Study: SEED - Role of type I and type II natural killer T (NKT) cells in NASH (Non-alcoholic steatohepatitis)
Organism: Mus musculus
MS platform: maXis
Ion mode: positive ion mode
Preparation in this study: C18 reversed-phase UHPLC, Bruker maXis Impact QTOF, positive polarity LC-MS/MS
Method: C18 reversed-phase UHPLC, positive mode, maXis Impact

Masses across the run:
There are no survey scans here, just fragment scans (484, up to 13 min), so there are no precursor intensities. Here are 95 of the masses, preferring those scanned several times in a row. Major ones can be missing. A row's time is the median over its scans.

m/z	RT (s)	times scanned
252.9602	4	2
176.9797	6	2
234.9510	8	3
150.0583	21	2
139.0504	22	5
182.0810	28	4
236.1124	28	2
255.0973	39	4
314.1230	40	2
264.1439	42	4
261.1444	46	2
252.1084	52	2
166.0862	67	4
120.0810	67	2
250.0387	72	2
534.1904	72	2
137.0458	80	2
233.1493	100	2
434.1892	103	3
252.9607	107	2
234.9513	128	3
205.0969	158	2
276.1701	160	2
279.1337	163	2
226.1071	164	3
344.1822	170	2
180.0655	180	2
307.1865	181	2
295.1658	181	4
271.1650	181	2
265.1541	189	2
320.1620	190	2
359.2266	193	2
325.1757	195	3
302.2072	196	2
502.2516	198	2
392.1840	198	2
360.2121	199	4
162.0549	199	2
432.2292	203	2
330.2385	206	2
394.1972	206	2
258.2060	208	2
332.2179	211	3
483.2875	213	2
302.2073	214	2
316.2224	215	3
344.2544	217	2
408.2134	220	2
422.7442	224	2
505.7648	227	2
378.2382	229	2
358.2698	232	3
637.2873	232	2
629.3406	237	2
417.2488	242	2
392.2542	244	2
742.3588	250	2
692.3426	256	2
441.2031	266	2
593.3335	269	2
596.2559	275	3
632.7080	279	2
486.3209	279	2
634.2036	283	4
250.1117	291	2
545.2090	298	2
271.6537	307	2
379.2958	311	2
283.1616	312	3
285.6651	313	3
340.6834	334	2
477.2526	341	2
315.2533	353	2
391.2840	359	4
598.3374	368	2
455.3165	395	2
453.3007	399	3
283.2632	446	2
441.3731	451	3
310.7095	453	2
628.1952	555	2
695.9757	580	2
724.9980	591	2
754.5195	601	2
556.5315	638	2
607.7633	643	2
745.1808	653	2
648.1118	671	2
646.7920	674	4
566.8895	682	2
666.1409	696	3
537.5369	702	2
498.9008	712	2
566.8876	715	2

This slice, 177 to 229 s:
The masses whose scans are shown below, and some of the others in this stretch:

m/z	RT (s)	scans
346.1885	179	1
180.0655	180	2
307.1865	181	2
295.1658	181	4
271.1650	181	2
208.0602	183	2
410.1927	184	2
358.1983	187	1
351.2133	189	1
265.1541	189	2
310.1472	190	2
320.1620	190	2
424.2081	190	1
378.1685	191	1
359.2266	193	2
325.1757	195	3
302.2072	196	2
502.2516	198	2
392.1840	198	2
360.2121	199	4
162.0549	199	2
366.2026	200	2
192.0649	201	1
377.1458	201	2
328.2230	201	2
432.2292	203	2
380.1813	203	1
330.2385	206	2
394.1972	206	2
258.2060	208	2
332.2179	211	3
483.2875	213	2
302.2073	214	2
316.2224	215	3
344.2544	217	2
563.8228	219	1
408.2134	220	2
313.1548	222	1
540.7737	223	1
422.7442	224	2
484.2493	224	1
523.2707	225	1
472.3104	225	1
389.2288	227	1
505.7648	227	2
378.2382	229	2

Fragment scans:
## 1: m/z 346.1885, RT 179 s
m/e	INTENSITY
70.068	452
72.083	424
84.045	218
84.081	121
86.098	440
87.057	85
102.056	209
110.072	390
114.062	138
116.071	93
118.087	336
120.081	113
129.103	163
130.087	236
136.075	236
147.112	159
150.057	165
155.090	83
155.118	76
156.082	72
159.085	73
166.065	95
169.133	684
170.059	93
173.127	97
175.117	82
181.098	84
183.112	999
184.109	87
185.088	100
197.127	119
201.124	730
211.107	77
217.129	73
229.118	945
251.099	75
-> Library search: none. Formula: undetermined. By mass alone: 155.118 C8H15N2O+, 130.087 C6H12NO2+, 129.103 C6H13N2O+, 118.087 C5H12NO2+, 116.071 C5H10NO2+, 102.056 C4H8NO2+, 84.081 C5H10N+.

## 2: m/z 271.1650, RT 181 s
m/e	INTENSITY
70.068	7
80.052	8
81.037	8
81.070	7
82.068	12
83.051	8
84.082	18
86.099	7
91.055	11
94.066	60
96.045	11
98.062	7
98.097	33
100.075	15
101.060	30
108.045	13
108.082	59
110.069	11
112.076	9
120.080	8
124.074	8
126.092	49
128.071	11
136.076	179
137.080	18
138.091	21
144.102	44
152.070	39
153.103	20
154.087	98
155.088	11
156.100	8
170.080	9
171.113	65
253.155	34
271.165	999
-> Ion C13H23N2O4+, likely [M+H]+ of C13H22N2O4; structure open.
Candidates for C13H22N2O4 [M+H]+, with the chance of each:
- O=C(O)CCCCN=CCC=NCCCCC(=O)O (in silico): 10%
- not listed: 90%
Peaks:
- 91.055 C7H7+
- 94.066 C6H8N+
- 96.045 C5H6NO+
- 98.097 C6H12N+
- 100.075 C5H10NO+
- 101.060 C5H9O2+
- 108.045 C6H6NO+
- 108.082 C7H10N+
- 112.076 C6H10NO+
- 126.092 C7H12NO+
- 128.071 C6H10NO2+
- 136.076 C8H10NO+
- 138.091 C8H12NO+
- 144.102 C7H14NO2+
- 152.070 C8H10NO2+
- 153.103 C8H13N2O+
- 154.087 C8H12NO2+
- 171.113 C8H15N2O2+
- 253.155 C13H21N2O3+ loss of H2O
- 271.165 C13H23N2O4+ (precursor)

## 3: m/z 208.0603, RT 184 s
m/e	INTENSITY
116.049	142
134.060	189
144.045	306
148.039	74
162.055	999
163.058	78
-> Ion C10H10NO4+, likely [M+H]+ of C10H9NO4; structure open. Class: Indoles and derivatives.
Candidates for C10H9NO4 [M+H]+, with the chance of each:
- 2-(7-hydroxy-2-oxo-1,3-dihydroindol-3-yl)acetic acid, O=C(O)CC1C(=O)Nc2c(O)cccc21: 14%
- 2-(6-hydroxy-2-oxo-1,3-dihydroindol-3-yl)acetic acid, O=C(O)CC1C(=O)Nc2cc(O)ccc21: 5%
- 2-(5-hydroxy-2-oxo-1,3-dihydroindol-3-yl)acetic acid, O=C(O)CC1C(=O)Nc2ccc(O)cc21 (in silico): 3%
- not listed: 78%
Peaks:
- 116.049 C8H6N+ loss of C2H4O4
- 134.060 C8H8NO+ loss of C2H2O3
- 144.045 C9H6NO+ loss of CH2O2 + H2O
- 148.039 C8H6NO2+ loss of C2H4O2
- 162.055 C9H8NO2+ loss of CH2O2

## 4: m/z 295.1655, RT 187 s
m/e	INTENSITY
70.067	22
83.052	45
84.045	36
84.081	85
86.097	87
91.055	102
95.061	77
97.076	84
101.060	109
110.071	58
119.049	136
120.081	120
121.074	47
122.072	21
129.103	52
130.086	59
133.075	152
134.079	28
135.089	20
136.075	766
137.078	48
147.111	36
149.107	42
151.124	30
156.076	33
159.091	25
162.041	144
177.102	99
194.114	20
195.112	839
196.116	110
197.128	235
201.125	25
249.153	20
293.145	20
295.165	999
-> Composition C15H23N2O4+; not identified further.
Peaks:
- 84.045 C4H6NO+
- 84.081 C5H10N+
- 86.097 C5H12N+
- 91.055 C7H7+
- 95.061 C5H7N2+
- 97.076 C5H9N2+
- 101.060 C5H9O2+
- 119.049 C8H7O+
- 129.103 C6H13N2O+
- 130.086 C6H12NO2+
- 149.107 C9H13N2+
- 177.102 C10H13N2O+
- 195.112 C10H15N2O2+
- 197.128 C10H17N2O2+ loss of C5H6O2
- 295.165 C15H23N2O4+ (precursor)

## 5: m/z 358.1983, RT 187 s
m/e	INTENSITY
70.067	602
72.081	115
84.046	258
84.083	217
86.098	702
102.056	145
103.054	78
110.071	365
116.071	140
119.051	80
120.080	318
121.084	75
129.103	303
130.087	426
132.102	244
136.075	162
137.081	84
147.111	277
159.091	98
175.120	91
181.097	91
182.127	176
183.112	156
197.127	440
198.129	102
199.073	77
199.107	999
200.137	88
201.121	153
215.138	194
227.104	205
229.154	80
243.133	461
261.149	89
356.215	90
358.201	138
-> Tentative composition C16H28N3O6+. A better scan would help confirm this.

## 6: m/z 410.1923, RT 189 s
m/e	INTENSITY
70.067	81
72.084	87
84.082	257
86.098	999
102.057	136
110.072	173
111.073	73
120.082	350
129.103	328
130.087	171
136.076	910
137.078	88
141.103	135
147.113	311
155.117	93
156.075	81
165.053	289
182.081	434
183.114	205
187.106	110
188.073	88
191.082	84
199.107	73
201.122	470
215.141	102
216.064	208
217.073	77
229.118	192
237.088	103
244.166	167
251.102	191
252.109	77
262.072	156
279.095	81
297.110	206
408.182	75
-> Ion C19H28N3O7+, likely [M+H]+ of C19H27N3O7; structure open.
Candidates for C19H27N3O7 [M+H]+, with the chance of each:
- Leu-Asp-Tyr, CC(C)CC(N)C(=O)NC(CC(=O)O)C(=O)NC(Cc1ccc(O)cc1)C(=O)O: 20%
- Ile-Asp-Tyr, CCC(C)C(N)C(=O)NC(CC(=O)O)C(=O)NC(Cc1ccc(O)cc1)C(=O)O: 11%
- not listed: 69%
Peaks:
- 129.103 C6H13N2O+
- 130.087 C6H12NO2+
- 136.076 C8H10NO+
- 141.103 C7H13N2O+
- 147.113 C6H15N2O2+
- 165.053 C7H7N3O2+•
- 182.081 C9H12NO3+
- 183.114 C9H15N2O2+
- 191.082 C10H11N2O2+
- 199.107 C9H15N2O3+
- 215.141 C13H17N3+•
- 216.064 C9H12O6+•
- 229.118 C10H17N2O4+
- 237.088 C11H13N2O4+
- 244.166 C11H22N3O3+
- 251.102 C12H15N2O4+
- 252.109 C9H18NO7+
- 262.072 C13H12NO5+
- 297.110 C13H17N2O6+

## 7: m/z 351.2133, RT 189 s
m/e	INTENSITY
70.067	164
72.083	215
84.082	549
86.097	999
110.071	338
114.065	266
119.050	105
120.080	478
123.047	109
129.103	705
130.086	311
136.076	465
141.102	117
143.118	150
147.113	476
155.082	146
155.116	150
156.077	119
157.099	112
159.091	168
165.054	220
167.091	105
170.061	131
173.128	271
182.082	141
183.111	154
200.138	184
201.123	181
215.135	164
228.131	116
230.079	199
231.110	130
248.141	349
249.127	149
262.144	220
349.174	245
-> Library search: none. Formula: undetermined. By mass alone: 147.113 C6H15N2O2+, 136.076 C8H10NO+, 129.103 C6H13N2O+, 110.071 C5H8N3+, 86.097 C5H12N+, 84.082 C5H10N+. Possible markers: 136.076 (tyrosine immonium), 110.071 (histidine immonium), 86.097 (leucine or isoleucine immonium).

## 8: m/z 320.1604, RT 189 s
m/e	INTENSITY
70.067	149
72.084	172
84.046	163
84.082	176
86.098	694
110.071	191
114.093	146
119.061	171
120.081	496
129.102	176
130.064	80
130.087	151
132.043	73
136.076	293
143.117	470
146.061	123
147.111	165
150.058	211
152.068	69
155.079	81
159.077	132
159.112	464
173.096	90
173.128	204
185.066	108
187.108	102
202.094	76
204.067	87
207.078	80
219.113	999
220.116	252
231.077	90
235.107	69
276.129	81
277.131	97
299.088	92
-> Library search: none. Formula: undetermined. By mass alone: 136.076 C8H10NO+, 130.087 C6H12NO2+, 129.102 C6H13N2O+, 119.061 C7H7N2+. Possible markers: 136.076 (tyrosine immonium).

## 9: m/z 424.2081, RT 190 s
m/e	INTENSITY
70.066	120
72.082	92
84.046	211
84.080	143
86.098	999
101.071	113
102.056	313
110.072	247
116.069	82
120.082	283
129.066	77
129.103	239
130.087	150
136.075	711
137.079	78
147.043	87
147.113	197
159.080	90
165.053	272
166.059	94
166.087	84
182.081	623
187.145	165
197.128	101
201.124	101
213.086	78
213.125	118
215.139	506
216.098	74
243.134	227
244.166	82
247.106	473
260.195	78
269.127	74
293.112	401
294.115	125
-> Composition C20H30N3O7+; not identified further. Class: Polypeptides.
Peaks:
- 84.080 C5H10N+
- 101.071 C4H9N2O+
- 102.056 C4H8NO2+
- 110.072 C5H8N3+
- 129.066 C5H9N2O2+
- 130.087 C6H12NO2+
- 147.113 C6H15N2O2+
- 159.080 C11H11O+
- 165.053 C7H7N3O2+•
- 166.087 C9H12NO2+
- 182.081 C9H12NO3+
- 187.145 C9H19N2O2+
- 197.128 C10H17N2O2+
- 201.124 C9H17N2O3+
- 213.125 C13H15N3+•
- 215.139 C10H19N2O3+
- 216.098 C8H14N3O4+
- 243.134 C11H19N2O4+
- 244.166 C11H22N3O3+

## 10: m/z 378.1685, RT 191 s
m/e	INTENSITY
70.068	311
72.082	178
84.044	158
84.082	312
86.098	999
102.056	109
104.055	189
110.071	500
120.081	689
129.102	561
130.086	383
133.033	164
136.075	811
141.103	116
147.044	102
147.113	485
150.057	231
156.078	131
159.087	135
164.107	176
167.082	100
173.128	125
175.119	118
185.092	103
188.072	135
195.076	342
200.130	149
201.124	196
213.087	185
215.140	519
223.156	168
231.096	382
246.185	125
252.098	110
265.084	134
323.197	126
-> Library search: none. Formula: undetermined. By mass alone: 167.082 C8H11N2O2+, 164.107 C10H14NO+, 147.113 C6H15N2O2+, 141.103 C7H13N2O+, 130.086 C6H12NO2+, 110.071 C5H8N3+, 84.044 C4H6NO+. Possible markers: 110.071 (histidine immonium), 84.044 (glutamate or glutamine fragment).

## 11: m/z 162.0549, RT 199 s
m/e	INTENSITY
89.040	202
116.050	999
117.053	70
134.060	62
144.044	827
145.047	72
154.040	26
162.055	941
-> Composition C9H8NO2+; not identified further.
Peaks:
- 116.050 C8H6N+ loss of CH2O2
- 134.060 C8H8NO+ loss of CO
- 144.044 C9H6NO+ loss of H2O
- 162.055 C9H8NO2+ (precursor)

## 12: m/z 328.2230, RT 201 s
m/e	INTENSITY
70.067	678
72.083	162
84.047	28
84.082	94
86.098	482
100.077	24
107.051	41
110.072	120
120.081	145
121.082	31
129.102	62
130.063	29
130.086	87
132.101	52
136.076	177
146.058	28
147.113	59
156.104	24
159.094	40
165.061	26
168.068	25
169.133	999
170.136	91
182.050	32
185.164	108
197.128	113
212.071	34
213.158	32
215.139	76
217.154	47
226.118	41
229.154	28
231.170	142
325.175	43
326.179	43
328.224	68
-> Ion C16H30N3O4+, likely [M+H]+ of C16H29N3O4; structure open.
Candidates for C16H29N3O4 [M+H]+, with the chance of each:
- Pro-Val-Ile, CCC(C)C(NC(=O)C(NC(=O)C1CCCN1)C(C)C)C(=O)O: 20%
- not listed: 80%
Peaks:
- 110.072 C5H8N3+
- 129.102 C6H13N2O+
- 130.086 C6H12NO2+
- 136.076 C8H10NO+
- 147.113 C6H15N2O2+
- 169.133 C9H17N2O+
- 185.164 C10H21N2O+
- 197.128 C10H17N2O2+
- 215.139 C10H19N2O3+
- 217.154 C10H21N2O3+
- 226.118 C10H16N3O3+
- 231.170 C11H23N2O3+ loss of C5H7NO
- 328.224 C16H30N3O4+ (precursor)

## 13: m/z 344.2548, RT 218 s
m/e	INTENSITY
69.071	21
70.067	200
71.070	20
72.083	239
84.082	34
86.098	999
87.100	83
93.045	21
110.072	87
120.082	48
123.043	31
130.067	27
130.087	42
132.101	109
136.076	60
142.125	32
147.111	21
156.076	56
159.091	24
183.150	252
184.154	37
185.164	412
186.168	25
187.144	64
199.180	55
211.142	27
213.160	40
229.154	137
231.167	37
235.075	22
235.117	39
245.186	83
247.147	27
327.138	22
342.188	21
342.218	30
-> Ion C17H34N3O4+, likely [M+H]+ of C17H33N3O4; structure open.
Peaks:
- 86.098 C5H12N+
- 130.087 C6H12NO2+
- 132.101 C6H14NO2+
- 136.076 C8H10NO+
- 156.076 C6H10N3O2+
- 183.150 C10H19N2O+
- 185.164 C10H21N2O+
- 187.144 C9H19N2O2+
- 199.180 C11H23N2O+
- 229.154 C11H21N2O3+
- 245.186 C12H25N2O3+ loss of C5H9NO

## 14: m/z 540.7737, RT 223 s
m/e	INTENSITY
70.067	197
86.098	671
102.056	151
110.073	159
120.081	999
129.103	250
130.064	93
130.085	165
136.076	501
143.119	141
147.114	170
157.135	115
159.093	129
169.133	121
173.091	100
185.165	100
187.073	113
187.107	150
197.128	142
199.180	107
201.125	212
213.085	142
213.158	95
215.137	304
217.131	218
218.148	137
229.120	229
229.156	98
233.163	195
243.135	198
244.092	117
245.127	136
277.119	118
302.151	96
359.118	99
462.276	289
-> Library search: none. Formula: undetermined. By mass alone: 129.103 C6H13N2O+.

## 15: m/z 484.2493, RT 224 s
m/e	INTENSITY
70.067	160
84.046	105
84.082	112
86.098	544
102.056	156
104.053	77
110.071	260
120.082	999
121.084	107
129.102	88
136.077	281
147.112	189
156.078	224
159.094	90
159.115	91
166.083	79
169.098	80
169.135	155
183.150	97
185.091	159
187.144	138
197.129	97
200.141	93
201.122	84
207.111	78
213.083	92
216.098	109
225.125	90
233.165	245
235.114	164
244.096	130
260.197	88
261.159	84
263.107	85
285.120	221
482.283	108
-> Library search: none. Formula: undetermined. By mass alone: 169.135 C9H17N2O+, 169.098 C8H13N2O2+, 110.071 C5H8N3+. Possible markers: 110.071 (histidine immonium).

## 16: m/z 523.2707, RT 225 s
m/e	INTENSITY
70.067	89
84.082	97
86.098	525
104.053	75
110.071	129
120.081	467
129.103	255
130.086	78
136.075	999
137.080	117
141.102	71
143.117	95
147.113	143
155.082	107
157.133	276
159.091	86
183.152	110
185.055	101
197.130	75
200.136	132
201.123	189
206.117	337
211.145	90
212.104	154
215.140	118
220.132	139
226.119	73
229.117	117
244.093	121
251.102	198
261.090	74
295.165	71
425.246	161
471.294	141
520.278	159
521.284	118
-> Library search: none. Formula: undetermined. By mass alone: 159.091 C10H11N2+, 155.082 C7H11N2O2+, 147.113 C6H15N2O2+, 141.102 C7H13N2O+, 129.103 C6H13N2O+, 110.071 C5H8N3+, 84.082 C5H10N+.

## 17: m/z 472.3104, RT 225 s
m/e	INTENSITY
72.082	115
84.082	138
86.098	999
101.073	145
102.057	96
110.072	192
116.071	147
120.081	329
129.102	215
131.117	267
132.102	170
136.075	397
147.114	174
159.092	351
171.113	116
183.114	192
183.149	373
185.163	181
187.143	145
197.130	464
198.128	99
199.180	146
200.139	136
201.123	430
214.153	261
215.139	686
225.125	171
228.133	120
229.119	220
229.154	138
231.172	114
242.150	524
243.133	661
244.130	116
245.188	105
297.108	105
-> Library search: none. Formula: undetermined. By mass alone: 171.113 C8H15N2O2+, 159.092 C10H11N2+, 116.071 C5H10NO2+. Possible markers: 159.092 (tryptophan immonium).

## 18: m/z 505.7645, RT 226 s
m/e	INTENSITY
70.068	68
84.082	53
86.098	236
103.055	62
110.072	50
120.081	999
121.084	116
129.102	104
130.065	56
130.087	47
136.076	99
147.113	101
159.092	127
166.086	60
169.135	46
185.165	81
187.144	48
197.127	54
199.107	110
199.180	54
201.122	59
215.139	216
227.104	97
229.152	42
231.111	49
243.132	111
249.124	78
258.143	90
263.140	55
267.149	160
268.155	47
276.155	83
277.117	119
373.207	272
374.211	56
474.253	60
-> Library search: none. Formula: undetermined. By mass alone: 159.092 C10H11N2+, 147.113 C6H15N2O2+, 136.076 C8H10NO+, 130.065 C9H8N+, 84.082 C5H10N+.

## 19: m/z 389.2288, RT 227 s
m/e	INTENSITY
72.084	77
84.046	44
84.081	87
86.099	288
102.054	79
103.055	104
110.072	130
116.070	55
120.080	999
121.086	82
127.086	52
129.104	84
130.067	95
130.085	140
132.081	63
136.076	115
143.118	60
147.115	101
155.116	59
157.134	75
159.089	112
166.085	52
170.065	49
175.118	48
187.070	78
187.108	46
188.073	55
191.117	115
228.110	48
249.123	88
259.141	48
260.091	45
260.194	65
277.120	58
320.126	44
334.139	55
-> Tentative composition C18H33N2O7+. This spectrum alone may not be enough to confirm it.
Peaks:
- 84.081 C5H10N+
- 103.055 C8H7+
- 116.070 C5H10NO2+
- 130.085 C6H12NO2+
- 132.081 C9H10N+
- 136.076 C8H10NO+
- 143.118 C7H15N2O+
- 157.134 C8H17N2O+
- 187.108 C8H15N2O3+
- 191.117 C11H15N2O+

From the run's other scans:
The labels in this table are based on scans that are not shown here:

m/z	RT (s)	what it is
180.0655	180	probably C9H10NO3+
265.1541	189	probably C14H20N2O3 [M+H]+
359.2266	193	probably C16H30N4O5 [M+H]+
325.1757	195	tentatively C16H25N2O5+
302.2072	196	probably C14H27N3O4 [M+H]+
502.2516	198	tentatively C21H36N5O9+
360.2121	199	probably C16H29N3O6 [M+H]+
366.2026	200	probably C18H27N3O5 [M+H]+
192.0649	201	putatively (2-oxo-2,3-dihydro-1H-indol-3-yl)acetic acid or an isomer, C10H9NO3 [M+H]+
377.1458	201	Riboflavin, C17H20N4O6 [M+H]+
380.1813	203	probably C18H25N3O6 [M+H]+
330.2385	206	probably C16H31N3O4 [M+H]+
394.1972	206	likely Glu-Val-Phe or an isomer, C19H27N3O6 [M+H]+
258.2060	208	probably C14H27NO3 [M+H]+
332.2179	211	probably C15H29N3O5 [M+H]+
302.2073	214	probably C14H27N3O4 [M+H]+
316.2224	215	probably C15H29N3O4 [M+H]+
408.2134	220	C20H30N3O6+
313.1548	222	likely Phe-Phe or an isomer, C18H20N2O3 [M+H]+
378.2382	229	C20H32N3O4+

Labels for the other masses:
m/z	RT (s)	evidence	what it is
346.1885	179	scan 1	not assigned
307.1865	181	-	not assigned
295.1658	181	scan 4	C15H23N2O4+
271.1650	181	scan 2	probably C13H22N2O4 [M+H]+
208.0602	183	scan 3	probably C10H9NO4 [M+H]+
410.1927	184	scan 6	probably C19H27N3O7 [M+H]+
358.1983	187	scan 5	tentatively C16H28N3O6+
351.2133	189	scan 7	not assigned
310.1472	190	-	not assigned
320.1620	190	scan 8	not assigned
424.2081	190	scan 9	C20H30N3O7+
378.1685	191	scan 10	not assigned
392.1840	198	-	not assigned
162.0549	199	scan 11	C9H8NO2+
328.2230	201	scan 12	probably C16H29N3O4 [M+H]+
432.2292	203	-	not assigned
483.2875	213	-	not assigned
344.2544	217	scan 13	probably C17H33N3O4 [M+H]+
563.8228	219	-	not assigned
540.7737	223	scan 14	not assigned
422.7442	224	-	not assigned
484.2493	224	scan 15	not assigned
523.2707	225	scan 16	not assigned
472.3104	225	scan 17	not assigned
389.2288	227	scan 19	tentatively C18H33N2O7+
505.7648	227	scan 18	not assigned